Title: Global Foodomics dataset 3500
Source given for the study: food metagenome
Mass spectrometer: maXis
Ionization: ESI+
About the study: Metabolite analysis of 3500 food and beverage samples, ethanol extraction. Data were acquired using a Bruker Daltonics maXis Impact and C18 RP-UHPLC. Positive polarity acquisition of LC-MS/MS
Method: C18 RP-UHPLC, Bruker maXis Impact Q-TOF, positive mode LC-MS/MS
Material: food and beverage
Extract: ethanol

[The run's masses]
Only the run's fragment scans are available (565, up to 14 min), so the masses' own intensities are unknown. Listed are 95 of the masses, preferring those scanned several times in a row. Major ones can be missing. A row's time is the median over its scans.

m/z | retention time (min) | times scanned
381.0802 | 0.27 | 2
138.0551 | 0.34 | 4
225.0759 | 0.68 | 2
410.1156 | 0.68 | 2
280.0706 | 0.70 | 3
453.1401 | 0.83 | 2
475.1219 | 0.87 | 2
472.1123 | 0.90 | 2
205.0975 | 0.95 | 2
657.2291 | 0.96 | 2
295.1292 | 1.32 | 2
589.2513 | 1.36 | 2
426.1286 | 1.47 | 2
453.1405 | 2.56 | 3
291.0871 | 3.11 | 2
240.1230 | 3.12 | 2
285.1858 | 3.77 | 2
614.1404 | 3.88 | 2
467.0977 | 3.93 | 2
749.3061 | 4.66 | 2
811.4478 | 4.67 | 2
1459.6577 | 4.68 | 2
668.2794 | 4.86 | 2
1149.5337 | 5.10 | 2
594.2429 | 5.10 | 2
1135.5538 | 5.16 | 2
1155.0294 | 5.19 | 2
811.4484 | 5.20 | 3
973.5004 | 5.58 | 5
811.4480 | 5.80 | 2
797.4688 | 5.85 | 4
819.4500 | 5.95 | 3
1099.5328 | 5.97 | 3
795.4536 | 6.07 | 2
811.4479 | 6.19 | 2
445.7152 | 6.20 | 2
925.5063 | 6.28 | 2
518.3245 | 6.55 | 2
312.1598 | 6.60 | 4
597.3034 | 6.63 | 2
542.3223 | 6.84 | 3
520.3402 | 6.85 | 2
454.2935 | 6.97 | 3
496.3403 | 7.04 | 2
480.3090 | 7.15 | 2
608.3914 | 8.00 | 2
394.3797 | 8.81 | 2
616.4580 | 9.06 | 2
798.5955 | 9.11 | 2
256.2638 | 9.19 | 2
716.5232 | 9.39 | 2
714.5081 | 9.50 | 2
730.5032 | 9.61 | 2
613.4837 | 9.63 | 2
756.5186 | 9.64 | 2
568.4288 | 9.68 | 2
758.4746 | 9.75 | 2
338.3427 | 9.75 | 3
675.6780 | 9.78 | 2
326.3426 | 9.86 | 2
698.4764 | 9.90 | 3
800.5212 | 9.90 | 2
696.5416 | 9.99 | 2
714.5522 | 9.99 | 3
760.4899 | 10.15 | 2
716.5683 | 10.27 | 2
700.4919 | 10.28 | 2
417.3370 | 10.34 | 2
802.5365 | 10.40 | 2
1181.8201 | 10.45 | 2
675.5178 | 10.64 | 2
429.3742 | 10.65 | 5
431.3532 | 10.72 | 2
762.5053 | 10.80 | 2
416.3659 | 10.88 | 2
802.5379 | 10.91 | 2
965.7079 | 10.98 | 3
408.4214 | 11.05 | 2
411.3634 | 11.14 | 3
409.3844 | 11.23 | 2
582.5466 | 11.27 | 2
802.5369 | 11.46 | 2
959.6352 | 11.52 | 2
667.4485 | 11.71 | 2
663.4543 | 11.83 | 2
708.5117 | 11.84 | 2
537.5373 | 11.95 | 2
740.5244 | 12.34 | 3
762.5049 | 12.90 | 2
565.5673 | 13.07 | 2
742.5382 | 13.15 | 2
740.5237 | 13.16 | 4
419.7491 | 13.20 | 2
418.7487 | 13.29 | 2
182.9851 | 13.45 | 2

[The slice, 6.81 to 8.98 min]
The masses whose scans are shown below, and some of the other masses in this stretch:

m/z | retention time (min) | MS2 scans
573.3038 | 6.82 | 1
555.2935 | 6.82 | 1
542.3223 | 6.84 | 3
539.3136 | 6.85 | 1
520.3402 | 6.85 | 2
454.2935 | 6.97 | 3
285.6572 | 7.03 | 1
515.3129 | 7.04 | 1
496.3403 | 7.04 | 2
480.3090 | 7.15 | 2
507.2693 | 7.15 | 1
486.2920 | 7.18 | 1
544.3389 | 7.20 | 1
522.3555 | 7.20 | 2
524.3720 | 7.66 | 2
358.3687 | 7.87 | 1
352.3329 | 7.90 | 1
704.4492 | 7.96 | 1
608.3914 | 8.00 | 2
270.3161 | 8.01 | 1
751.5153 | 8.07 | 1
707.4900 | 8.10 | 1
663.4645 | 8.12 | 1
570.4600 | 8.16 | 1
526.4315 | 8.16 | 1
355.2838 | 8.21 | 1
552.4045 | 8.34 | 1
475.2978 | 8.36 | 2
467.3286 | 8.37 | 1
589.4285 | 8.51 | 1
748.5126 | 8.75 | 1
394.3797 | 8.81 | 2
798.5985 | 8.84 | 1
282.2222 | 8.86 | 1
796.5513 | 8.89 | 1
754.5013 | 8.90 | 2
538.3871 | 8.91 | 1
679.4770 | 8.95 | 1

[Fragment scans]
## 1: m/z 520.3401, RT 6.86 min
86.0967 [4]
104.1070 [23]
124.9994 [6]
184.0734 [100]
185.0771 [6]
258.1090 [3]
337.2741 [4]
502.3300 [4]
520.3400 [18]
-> LPC 18:2, C26H50NO7P, [M+H]+; lysophosphatidylcholine by its class-specific fragments.
Peaks: 520.3400 C26H51NO7P+ (precursor); 184.0734 C5H15NO4P+; 124.9994 C2H6O4P+; 104.1070 C5H14NO+

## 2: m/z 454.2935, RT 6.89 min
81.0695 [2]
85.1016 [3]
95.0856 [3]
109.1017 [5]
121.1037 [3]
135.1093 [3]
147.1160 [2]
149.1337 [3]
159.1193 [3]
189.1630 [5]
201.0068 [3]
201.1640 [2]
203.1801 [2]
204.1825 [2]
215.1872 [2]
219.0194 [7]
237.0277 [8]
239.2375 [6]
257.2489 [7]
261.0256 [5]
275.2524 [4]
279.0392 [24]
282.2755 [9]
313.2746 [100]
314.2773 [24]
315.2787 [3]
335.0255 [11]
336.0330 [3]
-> Lipid: LPE 16:0 (C21H44NO7P, [M+H]+). Branching and the place of the chain on the backbone are not determined.
Peaks: 313.2746 C19H37O3+; 239.2375 C16H31O+; 189.1630 C14H21+; 109.1017 C8H13+

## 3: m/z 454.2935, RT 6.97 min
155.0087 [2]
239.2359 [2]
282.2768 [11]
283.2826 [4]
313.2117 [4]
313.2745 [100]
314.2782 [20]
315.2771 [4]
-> [M+H]+ of LPE 16:0, C21H44NO7P (rule-based lipid annotation). The spectrum gives chain length, not branching or attachment site.
Peaks: 313.2745 C19H37O3+

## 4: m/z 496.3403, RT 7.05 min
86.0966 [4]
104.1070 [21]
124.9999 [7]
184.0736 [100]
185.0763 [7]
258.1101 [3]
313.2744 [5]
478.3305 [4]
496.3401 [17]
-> Level 3: LPC 16:0 | C24H50NO7P | [M+H]+. Branching and the place of the chain on the backbone are not determined.
Peaks: 496.3401 C24H51NO7P+ (precursor); 313.2744 C19H37O3+; 184.0736 C5H15NO4P+; 124.9999 C2H6O4P+; 104.1070 C5H14NO+

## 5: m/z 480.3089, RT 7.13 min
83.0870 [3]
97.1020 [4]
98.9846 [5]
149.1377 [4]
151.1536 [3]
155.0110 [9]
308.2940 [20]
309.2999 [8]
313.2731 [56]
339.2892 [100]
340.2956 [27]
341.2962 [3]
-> Lipid: LPE 18:1 (C23H46NO7P, [M+H]+).
Peaks: 339.2892 C21H39O3+; 313.2731 C19H37O3+; 308.2940 C20H38NO+; 155.0110 C3H8O5P+; 98.9846 H4O4P+

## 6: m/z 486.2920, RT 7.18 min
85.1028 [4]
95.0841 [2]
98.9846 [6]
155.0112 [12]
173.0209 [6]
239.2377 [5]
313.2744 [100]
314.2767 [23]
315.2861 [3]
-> Tentatively the lipid LPG 16:0 (C22H45O9P, [M+H]+). What was isolated is the M+1 isotope of that ion.

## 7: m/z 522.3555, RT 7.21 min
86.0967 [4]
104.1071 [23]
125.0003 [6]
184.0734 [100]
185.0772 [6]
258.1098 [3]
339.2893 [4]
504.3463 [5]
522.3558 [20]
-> lysophosphatidylcholine; LPC 18:1; C26H52NO7P; [M+H]+. The chain is known only by its carbons and double bonds.
Peaks: 522.3558 C26H53NO7P+ (precursor); 504.3463 C26H51NO6P+ (loss of H2O); 339.2893 C21H39O3+; 184.0734 C5H15NO4P+; 125.0003 C2H6O4P+; 104.1071 C5H14NO+

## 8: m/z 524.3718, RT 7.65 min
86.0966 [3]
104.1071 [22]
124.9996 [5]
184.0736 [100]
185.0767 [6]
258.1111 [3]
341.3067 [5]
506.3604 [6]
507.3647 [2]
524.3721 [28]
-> Lipid: LPC 18:0 (C26H54NO7P, [M+H]+).
Peaks: 524.3721 C26H55NO7P+ (precursor); 506.3604 C26H53NO6P+ (loss of H2O); 341.3067 C21H41O3+; 184.0736 C5H15NO4P+; 124.9996 C2H6O4P+; 104.1071 C5H14NO+

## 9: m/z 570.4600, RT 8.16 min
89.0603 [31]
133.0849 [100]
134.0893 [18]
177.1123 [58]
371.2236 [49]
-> The ion is C29H64NO9+. This scan alone may not settle the call.

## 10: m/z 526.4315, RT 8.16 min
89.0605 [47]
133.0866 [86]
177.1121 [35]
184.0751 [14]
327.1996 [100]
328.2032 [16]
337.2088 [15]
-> Ion C27H60NO8+, likely [M+NH4]+ of C27H56O8; structure open. Class: Organooxygen compounds.
Ranked candidates for C27H56O8 [M+NH4]+: 19% CCCCCCCCCCCCCOCCOCCOCCOCCOCCOCCOCCO; 10% CCCCCCCCCCCC(C)OCCOCCOCCOCCOCCOCCOCCO (in silico); 71% not listed

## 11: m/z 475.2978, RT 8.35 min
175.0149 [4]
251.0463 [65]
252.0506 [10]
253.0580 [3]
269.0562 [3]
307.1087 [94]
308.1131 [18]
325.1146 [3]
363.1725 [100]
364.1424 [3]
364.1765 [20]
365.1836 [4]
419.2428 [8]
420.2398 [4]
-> Ion C28H44O4P+, likely [M+H]+ of C28H43O4P; structure open. Class: Organic phosphoric acids and derivatives.
Peaks: 363.1725 C20H28O4P+; 307.1087 C16H20O4P+; 251.0463 C12H12O4P+

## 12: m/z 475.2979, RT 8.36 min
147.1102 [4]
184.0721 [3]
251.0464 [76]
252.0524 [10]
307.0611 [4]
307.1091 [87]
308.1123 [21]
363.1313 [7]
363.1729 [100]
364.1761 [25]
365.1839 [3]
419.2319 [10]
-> Ion C28H44O4P+, likely [M+H]+ of C28H43O4P; structure open. Class: Organic phosphoric acids and derivatives.
Peaks: 363.1729 C20H28O4P+; 307.1091 C16H20O4P+; 251.0464 C12H12O4P+

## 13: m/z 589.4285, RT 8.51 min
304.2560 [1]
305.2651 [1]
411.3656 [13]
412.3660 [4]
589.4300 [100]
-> Best ion formula, uncertain: C30H62NaO9+. This ion alone may not settle the call.

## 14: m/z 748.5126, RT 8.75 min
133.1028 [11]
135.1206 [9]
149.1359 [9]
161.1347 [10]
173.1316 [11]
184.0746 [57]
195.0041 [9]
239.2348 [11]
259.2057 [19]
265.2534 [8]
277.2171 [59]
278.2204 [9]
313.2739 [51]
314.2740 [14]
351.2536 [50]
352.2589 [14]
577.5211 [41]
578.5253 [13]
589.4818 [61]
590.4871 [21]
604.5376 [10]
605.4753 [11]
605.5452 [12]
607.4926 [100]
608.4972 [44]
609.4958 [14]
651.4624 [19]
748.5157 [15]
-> Best ion formula, uncertain: C39H75NO10P+. Class: Glycerophospholipids.
Peaks: 748.5157 C39H75NO10P+ (precursor); 607.4926 C37H67O6+; 589.4818 C37H65O5+; 577.5211 C37H69O4+; 351.2536 C21H35O4+; 313.2739 C19H37O3+; 277.2171 C18H29O2+; 265.2534 C18H33O+; 259.2057 C18H27O+

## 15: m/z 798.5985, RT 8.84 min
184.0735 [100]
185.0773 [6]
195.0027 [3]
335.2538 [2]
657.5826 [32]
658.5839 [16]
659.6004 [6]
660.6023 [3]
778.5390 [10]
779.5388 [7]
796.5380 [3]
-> The ion is best explained as C45H85NO8P+.
Peaks: 659.6004 C43H79O4+; 657.5826 C43H77O4+; 184.0735 C5H15NO4P+

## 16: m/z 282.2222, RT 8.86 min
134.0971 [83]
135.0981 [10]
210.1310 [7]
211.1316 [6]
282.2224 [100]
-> Tentatively N-phenyl-4-(2,4,4-trimethylpentan-2-yl)aniline, CC(C)(C)CC(C)(C)c1ccc(Nc2ccccc2)cc1 (C20H27N, [M+H]+).
Peaks: 282.2224 C20H28N+ (precursor); 134.0971 C9H12N+
Ranked candidates for C20H27N [M+H]+: 58% N-phenyl-4-(2,4,4-trimethylpentan-2-yl)aniline, CC(C)(C)CC(C)(C)c1ccc(Nc2ccccc2)cc1; 10% DBDPA, CC(C)(C)c1ccc(Nc2ccc(C(C)(C)C)cc2)cc1; 6% 4-(2-methylheptan-2-yl)-N-phenylaniline, CCCCCC(C)(C)c1ccc(Nc2ccccc2)cc1; 26% not listed

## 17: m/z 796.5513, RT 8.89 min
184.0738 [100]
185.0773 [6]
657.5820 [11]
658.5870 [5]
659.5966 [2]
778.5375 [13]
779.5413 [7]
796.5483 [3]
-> Likely the lipid PC 36:5;O (C44H78NO9P, [M+H]+).
Peaks: 796.5483 C44H79NO9P+ (precursor); 778.5375 C44H77NO8P+ (loss of H2O); 657.5820 C43H77O4+; 184.0738 C5H15NO4P+

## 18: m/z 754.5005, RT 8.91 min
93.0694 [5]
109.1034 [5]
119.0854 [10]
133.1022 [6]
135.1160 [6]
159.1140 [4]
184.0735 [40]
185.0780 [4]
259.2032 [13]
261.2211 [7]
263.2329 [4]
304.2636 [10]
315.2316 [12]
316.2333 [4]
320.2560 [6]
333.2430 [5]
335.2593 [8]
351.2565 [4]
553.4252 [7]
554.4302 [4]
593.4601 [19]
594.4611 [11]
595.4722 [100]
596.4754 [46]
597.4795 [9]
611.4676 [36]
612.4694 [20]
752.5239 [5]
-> Fragments with one fitting formula: 119.0854 C9H11+, 93.0694 C7H9+.

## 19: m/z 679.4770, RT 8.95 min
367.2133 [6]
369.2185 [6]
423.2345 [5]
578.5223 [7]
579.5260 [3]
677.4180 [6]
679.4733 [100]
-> Best ion formula, uncertain: C37H68NaO9+. This scan alone may not settle the call.
Peaks: 679.4733 C37H68NaO9+ (precursor); 423.2345 C21H36NaO7+; 367.2133 C20H31O6+

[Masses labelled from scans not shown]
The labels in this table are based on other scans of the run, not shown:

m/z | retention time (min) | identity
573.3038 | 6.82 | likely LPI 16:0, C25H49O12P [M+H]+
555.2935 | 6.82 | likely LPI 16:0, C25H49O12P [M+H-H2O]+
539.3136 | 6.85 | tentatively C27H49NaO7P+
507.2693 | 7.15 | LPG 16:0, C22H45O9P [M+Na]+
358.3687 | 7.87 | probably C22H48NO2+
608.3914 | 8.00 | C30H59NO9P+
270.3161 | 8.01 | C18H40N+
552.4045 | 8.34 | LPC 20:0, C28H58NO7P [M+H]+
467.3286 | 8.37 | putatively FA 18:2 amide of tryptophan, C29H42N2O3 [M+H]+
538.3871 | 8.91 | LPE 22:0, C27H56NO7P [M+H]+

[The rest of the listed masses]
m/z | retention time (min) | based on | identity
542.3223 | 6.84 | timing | probably [M+Na]+ of the molecule that gives 520.3402 (LPC 18:2)
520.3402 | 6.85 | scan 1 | LPC 18:2, C26H50NO7P [M+H]+
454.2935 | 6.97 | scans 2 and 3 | LPE 16:0, C21H44NO7P [M+H]+
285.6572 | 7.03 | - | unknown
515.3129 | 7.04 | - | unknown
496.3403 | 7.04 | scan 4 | LPC 16:0, C24H50NO7P [M+H]+
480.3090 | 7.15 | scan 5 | LPE 18:1, C23H46NO7P [M+H]+
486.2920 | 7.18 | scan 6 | perhaps an isotope peak of C22H46O9P+
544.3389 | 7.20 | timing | probably [M+Na]+ of the molecule that gives 522.3555 (LPC 18:1)
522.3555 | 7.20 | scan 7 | LPC 18:1, C26H52NO7P [M+H]+
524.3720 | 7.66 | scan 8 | LPC 18:0, C26H54NO7P [M+H]+
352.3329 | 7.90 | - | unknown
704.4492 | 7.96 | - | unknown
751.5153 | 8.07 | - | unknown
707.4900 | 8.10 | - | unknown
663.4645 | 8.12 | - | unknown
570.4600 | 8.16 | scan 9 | probably C29H64NO9+
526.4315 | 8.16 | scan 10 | probably C27H56O8 [M+NH4]+
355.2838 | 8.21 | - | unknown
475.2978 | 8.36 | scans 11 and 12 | probably C28H43O4P [M+H]+
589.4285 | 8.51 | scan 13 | tentatively C30H62NaO9+
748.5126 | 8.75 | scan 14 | tentatively C39H75NO10P+
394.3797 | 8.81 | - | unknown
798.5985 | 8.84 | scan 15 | C45H85NO8P+
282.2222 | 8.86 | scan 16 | tentatively N-phenyl-4-(2,4,4-trimethylpentan-2-yl)aniline, C20H27N [M+H]+, usually a lab contaminant
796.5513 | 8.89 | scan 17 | likely PC 36:5;O, C44H78NO9P [M+H]+
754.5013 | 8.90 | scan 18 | unknown
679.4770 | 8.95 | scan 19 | tentatively C37H68NaO9+

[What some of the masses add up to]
- At 6.85 min, 2 masses probably come from one molecule, LPC 18:2 (C26H50NO7P): 520.3402 [M+H]+ and 542.3223 [M+Na]+.
- At 7.20 min, 2 masses probably come from one molecule, LPC 18:1 (C26H52NO7P): 522.3555 [M+H]+ and 544.3389 [M+Na]+.